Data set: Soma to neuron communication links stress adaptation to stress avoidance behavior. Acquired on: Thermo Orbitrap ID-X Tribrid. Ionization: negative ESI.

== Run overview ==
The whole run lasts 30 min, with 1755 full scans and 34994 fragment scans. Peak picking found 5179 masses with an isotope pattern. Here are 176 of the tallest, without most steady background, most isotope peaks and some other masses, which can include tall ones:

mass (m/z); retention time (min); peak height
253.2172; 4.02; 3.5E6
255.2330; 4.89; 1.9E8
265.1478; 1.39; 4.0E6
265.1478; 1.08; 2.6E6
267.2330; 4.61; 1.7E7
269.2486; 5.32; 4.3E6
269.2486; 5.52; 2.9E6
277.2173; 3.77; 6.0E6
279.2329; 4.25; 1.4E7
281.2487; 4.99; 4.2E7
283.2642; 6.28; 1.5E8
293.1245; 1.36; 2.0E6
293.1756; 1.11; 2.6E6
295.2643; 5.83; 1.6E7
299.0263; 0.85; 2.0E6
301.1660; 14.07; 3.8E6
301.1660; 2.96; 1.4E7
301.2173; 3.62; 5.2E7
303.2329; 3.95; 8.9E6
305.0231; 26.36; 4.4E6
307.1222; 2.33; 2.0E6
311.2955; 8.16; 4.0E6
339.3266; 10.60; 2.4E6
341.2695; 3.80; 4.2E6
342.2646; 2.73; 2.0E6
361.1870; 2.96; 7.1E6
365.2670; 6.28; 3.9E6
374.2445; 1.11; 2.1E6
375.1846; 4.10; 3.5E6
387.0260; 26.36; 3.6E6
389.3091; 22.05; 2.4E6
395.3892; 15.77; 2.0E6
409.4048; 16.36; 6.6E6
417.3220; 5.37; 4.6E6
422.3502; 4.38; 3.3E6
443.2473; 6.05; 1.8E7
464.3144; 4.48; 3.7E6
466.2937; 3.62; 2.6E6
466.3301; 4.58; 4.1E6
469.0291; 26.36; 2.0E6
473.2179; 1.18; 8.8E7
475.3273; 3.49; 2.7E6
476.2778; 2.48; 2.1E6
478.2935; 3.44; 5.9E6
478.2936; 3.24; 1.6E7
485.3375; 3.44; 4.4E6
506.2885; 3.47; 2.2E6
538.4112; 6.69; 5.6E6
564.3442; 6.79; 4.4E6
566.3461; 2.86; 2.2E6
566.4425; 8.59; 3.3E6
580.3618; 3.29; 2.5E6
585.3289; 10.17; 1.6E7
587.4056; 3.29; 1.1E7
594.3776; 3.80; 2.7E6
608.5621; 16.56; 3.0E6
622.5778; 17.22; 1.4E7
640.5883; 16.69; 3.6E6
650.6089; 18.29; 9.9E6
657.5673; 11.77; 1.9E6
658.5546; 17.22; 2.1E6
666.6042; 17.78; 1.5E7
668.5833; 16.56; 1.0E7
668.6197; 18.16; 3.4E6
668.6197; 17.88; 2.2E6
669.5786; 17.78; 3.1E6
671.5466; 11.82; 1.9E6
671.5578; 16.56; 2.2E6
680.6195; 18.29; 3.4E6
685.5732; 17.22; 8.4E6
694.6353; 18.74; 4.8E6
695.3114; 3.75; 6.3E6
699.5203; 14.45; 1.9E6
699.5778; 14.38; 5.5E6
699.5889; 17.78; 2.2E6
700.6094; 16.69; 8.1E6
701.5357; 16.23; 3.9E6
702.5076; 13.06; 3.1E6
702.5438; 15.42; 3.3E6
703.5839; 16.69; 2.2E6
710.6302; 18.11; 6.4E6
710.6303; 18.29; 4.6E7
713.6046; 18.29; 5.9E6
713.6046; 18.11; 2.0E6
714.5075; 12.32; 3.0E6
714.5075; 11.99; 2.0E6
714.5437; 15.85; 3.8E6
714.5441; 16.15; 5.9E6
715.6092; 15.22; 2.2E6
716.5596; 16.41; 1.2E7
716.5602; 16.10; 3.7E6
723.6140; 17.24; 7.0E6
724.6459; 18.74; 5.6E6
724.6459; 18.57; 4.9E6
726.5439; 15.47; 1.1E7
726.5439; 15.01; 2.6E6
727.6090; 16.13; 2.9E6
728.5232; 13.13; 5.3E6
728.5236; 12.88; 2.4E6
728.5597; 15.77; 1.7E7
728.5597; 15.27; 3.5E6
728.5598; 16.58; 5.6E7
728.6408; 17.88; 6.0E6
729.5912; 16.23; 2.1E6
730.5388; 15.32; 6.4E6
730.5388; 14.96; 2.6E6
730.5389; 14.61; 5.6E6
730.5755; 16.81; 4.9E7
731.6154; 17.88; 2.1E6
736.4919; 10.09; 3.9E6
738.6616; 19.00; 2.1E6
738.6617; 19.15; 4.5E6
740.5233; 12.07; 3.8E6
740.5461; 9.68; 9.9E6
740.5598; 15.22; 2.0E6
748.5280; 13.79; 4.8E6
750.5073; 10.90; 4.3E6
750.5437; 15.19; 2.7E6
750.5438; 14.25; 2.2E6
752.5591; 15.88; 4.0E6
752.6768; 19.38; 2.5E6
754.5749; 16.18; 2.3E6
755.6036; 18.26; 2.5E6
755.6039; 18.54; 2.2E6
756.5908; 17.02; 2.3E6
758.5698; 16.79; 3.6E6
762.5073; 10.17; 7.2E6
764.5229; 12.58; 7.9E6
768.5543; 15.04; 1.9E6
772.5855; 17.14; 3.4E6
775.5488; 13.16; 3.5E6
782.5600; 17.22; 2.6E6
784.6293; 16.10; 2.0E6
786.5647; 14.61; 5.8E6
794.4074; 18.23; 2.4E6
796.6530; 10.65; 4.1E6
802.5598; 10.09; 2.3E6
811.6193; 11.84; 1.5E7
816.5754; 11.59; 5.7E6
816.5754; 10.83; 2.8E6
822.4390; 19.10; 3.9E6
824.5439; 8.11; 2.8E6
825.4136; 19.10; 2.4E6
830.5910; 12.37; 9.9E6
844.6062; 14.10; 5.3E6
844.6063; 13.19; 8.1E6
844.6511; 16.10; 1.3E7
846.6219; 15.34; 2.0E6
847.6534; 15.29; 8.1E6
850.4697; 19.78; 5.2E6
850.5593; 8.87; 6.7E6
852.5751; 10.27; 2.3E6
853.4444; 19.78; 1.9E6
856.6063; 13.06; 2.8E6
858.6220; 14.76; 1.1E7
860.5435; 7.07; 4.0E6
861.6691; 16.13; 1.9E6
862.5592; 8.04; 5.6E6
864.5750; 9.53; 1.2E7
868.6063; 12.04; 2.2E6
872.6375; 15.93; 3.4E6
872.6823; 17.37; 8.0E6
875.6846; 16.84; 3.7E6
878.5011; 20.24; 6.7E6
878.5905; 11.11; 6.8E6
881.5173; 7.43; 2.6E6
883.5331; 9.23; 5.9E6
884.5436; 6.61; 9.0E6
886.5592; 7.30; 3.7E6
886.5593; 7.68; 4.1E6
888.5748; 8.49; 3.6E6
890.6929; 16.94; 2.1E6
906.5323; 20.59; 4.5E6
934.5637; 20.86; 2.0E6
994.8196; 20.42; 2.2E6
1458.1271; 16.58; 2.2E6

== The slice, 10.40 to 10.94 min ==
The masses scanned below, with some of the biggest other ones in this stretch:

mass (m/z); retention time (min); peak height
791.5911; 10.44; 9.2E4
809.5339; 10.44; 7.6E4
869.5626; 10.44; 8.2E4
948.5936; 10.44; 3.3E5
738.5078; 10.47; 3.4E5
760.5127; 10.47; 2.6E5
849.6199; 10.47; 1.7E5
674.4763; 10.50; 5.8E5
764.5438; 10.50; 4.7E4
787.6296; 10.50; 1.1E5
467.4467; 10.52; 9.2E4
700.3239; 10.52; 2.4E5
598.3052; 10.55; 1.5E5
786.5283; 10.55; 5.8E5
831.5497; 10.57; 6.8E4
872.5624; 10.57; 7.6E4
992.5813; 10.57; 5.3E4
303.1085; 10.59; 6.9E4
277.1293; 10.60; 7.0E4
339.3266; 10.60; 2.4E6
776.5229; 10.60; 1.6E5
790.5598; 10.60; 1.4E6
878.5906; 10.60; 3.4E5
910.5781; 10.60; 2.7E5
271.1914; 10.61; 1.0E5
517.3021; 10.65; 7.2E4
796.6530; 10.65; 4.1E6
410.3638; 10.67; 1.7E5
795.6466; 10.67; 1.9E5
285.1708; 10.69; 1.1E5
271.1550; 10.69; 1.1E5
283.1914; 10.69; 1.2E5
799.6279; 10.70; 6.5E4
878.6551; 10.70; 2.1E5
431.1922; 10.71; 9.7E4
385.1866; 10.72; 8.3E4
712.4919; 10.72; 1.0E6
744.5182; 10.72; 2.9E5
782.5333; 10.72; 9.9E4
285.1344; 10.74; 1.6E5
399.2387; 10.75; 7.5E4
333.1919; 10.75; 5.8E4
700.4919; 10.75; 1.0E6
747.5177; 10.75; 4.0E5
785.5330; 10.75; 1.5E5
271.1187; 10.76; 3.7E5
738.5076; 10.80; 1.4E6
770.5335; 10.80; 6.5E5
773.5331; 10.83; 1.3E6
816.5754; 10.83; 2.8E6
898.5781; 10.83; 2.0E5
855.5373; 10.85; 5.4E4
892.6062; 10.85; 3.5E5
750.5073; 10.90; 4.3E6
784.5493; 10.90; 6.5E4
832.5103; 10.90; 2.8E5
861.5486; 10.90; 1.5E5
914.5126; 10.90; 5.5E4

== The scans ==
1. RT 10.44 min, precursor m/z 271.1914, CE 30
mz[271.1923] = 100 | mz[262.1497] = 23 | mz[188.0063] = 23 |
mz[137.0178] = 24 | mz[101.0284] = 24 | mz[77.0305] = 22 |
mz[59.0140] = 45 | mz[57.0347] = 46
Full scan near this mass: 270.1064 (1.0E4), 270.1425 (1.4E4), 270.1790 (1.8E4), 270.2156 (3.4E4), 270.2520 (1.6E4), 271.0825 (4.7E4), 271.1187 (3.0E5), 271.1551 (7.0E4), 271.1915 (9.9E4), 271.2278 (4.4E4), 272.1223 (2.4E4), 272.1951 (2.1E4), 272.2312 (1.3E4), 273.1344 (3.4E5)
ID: Best ion formula, uncertain: C15H27O4-. The spectrum may be mixed.

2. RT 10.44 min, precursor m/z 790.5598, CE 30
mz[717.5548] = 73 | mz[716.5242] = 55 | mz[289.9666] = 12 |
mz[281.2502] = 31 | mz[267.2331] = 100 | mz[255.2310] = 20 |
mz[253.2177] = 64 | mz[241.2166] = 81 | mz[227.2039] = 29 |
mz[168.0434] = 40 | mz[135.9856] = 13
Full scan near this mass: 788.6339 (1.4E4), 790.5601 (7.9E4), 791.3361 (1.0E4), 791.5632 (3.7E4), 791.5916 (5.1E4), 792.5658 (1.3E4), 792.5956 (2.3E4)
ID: Lipid: PC 15:0_17:1 (C40H78NO8P, [M+CH3COO]-).

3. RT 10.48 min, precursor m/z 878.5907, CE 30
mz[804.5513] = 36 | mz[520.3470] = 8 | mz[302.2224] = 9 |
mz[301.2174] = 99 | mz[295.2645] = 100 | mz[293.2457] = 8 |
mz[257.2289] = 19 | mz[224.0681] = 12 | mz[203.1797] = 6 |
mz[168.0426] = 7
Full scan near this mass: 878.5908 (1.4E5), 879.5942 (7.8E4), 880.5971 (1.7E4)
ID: Peaks explained: 301.2174 C20H29O2-, 295.2645 C19H35O2-, 203.1797 C15H23-, 168.0426 C4H11NO4P-. Fragments are those of a phosphatidylcholine. Mass fits PC 19:1_20:5, C47H82NO8P, as [M+CH3COO]-. Chain lengths come from the fragments; sn-positions and double-bond positions are open.

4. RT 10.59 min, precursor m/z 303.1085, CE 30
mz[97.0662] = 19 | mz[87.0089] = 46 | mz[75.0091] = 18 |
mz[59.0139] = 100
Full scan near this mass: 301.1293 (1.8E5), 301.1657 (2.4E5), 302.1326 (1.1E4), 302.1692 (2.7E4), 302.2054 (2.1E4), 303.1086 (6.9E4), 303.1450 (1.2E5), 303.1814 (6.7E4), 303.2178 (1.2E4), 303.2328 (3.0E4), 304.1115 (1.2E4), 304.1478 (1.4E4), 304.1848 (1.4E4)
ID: Best ion formula, uncertain: C13H19O8-. This scan alone may not settle the call. (p = 0.86) The spectrum may be mixed.

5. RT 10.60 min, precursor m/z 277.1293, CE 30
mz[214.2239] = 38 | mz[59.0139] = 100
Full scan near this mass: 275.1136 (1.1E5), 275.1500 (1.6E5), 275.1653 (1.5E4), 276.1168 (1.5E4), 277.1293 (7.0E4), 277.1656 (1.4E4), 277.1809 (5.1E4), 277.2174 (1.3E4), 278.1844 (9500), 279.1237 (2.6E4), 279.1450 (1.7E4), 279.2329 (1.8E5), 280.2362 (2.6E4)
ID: Best ion formula, uncertain: C12H21O7-. This scan alone may not settle the call. (p = 0.78) The spectrum may be mixed.

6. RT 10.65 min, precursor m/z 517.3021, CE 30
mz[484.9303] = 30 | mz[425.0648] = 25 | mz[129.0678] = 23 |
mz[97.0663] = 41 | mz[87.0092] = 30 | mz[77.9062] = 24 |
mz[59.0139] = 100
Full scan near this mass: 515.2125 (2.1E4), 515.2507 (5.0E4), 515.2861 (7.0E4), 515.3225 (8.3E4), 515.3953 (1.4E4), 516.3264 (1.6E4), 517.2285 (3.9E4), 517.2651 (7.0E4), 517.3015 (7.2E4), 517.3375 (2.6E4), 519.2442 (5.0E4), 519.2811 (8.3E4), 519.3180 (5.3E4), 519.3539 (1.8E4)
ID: No formula scored well. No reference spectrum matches. The spectrum may be mixed.

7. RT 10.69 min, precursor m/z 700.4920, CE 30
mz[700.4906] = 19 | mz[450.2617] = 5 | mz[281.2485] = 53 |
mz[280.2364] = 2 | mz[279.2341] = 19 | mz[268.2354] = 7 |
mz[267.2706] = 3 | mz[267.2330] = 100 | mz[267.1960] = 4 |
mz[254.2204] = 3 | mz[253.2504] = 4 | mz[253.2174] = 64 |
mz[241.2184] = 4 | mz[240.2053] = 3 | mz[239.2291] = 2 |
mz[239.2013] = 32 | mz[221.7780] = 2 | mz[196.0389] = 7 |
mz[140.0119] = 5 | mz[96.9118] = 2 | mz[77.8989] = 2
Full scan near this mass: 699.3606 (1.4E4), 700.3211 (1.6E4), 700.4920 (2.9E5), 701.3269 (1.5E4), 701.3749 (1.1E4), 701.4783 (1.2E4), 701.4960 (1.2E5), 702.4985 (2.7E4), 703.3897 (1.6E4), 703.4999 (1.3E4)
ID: phosphatidylethanolamine; PE 33:2; C38H72NO8P; [M-H]-. Only the total of carbons and double bonds is known.

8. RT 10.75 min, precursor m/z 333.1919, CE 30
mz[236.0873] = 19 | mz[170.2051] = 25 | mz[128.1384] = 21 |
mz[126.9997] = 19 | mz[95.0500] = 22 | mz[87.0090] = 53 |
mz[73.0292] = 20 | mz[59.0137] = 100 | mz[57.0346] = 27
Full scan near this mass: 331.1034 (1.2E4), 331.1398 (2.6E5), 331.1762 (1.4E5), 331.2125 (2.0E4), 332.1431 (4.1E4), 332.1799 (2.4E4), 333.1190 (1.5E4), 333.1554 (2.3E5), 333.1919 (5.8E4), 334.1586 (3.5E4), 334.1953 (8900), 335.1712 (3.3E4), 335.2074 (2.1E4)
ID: Best ion formula, uncertain: C16H29O7-. (p = 0.62) The spectrum may be mixed.

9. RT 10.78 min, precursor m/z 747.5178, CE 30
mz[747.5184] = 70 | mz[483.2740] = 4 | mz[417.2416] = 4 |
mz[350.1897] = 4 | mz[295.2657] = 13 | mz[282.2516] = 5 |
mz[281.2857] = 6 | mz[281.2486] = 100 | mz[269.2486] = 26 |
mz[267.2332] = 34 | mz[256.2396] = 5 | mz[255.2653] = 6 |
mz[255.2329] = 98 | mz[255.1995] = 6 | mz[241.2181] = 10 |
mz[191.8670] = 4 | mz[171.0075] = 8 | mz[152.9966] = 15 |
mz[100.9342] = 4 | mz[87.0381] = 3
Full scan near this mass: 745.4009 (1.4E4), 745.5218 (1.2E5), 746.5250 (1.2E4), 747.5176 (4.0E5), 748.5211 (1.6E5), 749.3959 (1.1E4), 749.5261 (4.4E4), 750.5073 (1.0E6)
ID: Fragment formulas: 281.2486 C18H33O2-, 269.2486 C17H33O2-, 267.2332 C17H31O2-, 255.2329 C16H31O2-. The fragments point to phosphatidylglycerol (or its isomer BMP): PG 16:0_18:1, C40H77O10P, [M-H]-.

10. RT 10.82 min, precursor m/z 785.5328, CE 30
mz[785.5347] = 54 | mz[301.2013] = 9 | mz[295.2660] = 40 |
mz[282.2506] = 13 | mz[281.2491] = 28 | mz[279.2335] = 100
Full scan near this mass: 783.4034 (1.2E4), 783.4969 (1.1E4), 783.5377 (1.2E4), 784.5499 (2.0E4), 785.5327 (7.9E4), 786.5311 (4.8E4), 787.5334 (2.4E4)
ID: The ion is C43H78O10P-. (p = 0.93)

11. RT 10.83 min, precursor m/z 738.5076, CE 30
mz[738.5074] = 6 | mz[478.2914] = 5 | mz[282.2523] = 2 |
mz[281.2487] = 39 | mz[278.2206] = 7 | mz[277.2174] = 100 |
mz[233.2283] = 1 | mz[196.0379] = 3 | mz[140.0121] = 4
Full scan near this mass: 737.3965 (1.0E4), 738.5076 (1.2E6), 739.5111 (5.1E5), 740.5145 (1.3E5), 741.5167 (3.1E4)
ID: Assigned product ions: 281.2487 C18H33O2-, 277.2174 C18H29O2-, 140.0121 C2H7NO4P-. Level 3: PE 18:1_18:3 | C41H74NO8P | [M-H]-. Double-bond positions are not determined.

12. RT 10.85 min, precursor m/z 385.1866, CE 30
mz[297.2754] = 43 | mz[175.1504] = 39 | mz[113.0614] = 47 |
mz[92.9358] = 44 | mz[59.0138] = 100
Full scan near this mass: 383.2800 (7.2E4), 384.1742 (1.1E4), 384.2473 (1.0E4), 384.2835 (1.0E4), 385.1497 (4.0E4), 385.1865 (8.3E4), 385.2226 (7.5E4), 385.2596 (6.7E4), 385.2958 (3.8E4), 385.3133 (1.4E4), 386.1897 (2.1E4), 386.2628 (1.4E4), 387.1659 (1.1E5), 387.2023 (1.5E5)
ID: Best ion formula, uncertain: C19H29O8-. (p = 0.51) The spectrum may be mixed.

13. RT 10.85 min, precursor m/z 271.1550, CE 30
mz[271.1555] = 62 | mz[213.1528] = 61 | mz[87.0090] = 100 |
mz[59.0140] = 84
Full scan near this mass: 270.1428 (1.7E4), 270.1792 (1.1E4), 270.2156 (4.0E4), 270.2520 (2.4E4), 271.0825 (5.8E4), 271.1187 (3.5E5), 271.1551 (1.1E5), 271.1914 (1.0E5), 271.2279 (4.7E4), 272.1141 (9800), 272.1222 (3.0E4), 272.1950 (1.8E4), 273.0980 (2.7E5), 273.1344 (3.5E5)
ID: Fragments: 87.0090 C3H3O3-, 59.0140 C2H3O2-. Best ion formula, uncertain: C14H23O5-. (p = 0.62) The spectrum may be mixed.

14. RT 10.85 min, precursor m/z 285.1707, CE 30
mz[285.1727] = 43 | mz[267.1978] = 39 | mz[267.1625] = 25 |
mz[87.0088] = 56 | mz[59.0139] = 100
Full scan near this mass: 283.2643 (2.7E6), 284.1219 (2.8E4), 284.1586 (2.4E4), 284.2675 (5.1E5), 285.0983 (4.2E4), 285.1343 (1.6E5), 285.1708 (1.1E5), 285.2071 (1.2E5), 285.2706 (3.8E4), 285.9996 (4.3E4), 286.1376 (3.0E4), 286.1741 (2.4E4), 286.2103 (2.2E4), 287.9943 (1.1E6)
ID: Best ion formula, uncertain: C15H25O5-. (p = 0.62) The spectrum may be mixed.

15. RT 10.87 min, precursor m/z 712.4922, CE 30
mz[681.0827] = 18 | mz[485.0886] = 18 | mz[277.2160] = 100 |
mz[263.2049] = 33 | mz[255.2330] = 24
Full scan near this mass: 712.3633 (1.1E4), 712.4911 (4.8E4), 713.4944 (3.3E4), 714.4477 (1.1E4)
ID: The ion is C39H71NO8P-.

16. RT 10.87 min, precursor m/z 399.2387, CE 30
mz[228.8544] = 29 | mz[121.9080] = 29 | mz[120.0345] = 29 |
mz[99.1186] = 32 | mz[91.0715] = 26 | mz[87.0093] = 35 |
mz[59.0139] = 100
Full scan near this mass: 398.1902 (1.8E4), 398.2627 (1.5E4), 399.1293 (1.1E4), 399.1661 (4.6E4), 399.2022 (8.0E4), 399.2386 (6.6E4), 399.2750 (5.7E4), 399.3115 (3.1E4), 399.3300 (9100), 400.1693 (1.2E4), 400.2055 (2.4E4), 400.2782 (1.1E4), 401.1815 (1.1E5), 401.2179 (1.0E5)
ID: Best ion formula, uncertain: C21H35O7-. (p = 0.78) The spectrum may be mixed.

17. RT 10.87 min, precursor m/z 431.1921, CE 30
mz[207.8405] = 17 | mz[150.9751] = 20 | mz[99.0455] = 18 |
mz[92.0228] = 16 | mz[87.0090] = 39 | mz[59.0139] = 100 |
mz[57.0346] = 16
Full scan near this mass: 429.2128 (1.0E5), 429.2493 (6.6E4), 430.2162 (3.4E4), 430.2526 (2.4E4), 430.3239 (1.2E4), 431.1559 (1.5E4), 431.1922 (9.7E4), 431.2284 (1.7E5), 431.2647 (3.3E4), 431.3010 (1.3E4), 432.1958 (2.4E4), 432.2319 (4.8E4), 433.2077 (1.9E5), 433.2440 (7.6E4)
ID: Assigned ions: 99.0455 C5H7O2-, 87.0090 C3H3O3-, 59.0139 C2H3O2-, 57.0346 C3H5O-. Best ion formula, uncertain: C20H31O10-. (p = 0.76) The spectrum may be mixed.

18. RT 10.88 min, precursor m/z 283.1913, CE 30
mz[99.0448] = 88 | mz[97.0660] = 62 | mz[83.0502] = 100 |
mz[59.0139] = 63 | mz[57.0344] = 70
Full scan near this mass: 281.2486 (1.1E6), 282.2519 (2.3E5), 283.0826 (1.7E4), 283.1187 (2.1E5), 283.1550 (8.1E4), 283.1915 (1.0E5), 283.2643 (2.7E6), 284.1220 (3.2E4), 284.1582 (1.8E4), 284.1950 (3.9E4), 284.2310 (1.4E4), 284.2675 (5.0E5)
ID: Assigned product ions: 99.0448 C5H7O2-, 83.0502 C5H7O-, 59.0139 C2H3O2-, 57.0344 C3H5O-. Likely formula C16H28O4 ([M-H]-, ion C16H27O4-). (p = 0.89) The spectrum may be mixed.

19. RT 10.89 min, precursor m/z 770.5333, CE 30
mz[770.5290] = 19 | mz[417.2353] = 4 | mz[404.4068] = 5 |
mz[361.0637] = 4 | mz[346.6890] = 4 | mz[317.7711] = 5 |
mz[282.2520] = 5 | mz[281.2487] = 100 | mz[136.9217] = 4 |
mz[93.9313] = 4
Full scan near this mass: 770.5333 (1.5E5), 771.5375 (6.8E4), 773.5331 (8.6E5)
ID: Best ion formula, uncertain: C42H77NO9P-. (p = 0.61)

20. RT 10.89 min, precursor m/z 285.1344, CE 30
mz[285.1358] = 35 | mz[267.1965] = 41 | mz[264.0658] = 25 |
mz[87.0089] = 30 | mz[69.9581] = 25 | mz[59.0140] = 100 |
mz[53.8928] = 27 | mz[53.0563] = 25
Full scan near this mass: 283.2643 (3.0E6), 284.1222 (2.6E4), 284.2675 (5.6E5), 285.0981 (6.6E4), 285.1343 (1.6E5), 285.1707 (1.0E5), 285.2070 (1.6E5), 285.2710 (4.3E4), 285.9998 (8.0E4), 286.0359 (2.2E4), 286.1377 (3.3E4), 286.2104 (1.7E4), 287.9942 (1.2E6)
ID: Best ion formula, uncertain: C14H21O6-. This scan alone may not settle the call. The spectrum may be mixed.

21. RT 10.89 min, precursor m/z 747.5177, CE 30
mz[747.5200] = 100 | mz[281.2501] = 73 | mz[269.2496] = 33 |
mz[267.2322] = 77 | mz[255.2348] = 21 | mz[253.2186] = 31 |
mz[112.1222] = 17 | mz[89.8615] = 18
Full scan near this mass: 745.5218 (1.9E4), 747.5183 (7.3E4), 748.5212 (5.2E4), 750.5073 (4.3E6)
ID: The ion is C40H76O10P-. This scan alone may not settle the call.

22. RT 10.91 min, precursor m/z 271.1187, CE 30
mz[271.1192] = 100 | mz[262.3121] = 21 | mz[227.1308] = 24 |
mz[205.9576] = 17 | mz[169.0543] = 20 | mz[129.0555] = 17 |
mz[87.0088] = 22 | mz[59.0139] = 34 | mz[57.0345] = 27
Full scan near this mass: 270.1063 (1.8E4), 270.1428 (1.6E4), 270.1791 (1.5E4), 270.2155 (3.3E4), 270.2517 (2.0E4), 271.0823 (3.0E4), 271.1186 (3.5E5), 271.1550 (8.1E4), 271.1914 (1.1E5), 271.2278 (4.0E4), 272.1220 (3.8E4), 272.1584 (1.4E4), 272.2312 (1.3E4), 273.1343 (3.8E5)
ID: The ion is C13H19O6-. This scan alone may not settle the call. (p = 0.96)

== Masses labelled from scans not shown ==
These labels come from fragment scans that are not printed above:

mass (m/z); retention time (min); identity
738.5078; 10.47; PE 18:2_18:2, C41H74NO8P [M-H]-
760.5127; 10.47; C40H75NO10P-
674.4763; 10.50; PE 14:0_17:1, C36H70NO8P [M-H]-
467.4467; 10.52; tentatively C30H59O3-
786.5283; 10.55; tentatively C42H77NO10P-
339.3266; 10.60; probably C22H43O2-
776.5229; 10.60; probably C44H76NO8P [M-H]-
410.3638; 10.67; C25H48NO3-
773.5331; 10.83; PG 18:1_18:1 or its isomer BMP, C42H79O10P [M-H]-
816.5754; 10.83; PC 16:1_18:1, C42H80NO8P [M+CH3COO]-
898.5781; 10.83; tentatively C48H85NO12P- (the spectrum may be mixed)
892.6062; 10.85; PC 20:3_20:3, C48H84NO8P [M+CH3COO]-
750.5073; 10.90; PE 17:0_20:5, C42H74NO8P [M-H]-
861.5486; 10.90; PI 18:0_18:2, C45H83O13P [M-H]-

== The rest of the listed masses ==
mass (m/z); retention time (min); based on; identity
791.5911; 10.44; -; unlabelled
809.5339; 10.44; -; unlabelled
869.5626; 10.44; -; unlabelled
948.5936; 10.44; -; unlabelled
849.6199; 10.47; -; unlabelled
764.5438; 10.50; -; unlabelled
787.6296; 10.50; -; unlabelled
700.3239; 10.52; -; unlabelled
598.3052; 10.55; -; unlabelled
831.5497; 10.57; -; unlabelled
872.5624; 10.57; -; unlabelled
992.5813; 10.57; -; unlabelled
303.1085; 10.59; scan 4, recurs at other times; tentatively C13H19O8- (the spectrum may be mixed) (perhaps background, or a peak's tail)
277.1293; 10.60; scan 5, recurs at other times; tentatively C12H21O7- (the spectrum may be mixed) (perhaps background, or a peak's tail)
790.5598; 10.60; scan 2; PC 15:0_17:1, C40H78NO8P [M+CH3COO]-
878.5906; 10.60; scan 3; PC 19:1_20:5, C47H82NO8P [M+CH3COO]-
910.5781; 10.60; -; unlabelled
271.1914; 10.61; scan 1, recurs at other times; tentatively C15H27O4- (the spectrum may be mixed) (perhaps background, or a peak's tail)
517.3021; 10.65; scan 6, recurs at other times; unlabelled (perhaps background, or a peak's tail)
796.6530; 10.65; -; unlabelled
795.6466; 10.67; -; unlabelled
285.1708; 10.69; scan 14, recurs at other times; tentatively C15H25O5- (the spectrum may be mixed) (perhaps background, or a peak's tail)
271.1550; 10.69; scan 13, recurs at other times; tentatively C14H23O5- (the spectrum may be mixed) (perhaps background, or a peak's tail)
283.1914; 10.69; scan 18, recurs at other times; probably C16H28O4 [M-H]- (the spectrum may be mixed) (perhaps background, or a peak's tail)
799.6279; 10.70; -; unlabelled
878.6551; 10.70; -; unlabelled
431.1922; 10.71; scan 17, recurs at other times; tentatively C20H31O10- (the spectrum may be mixed) (perhaps background, or a peak's tail)
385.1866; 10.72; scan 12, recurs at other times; tentatively C19H29O8- (the spectrum may be mixed) (perhaps background, or a peak's tail)
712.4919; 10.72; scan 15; probably C39H71NO8P-
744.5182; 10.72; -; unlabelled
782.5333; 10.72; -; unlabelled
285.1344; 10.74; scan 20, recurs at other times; tentatively C14H21O6- (the spectrum may be mixed) (perhaps background, or a peak's tail)
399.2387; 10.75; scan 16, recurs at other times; tentatively C21H35O7- (the spectrum may be mixed) (perhaps background, or a peak's tail)
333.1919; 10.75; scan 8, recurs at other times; tentatively C16H29O7- (the spectrum may be mixed) (perhaps background, or a peak's tail)
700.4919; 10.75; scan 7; PE 33:2, C38H72NO8P [M-H]-
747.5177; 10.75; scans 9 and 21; PG 16:0_18:1 or its isomer BMP, C40H77O10P [M-H]-
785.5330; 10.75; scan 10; C43H78O10P-
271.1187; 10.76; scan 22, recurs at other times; probably C13H19O6- (perhaps background, or a peak's tail)
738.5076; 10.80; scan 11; PE 18:1_18:3, C41H74NO8P [M-H]-
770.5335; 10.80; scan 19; tentatively C42H77NO9P-
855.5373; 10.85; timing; probably [M-H+CH3COONa]- of the molecule that gives 773.5331 (PG 18:1_18:1 or its isomer BMP)
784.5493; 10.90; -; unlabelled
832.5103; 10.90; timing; probably [M-H+CH3COONa]- of the molecule that gives 750.5073 (PE 17:0_20:5)
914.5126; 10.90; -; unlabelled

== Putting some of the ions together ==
- At 10.83 min, 2 masses probably come from one molecule, PG 18:1_18:1 or its isomer BMP (C42H79O10P): 773.5331 [M-H]- and 855.5373 [M-H+CH3COONa]-.
- At 10.90 min, 2 masses probably come from one molecule, PE 17:0_20:5 (C42H74NO8P): 750.5073 [M-H]- and 832.5103 [M-H+CH3COONa]-.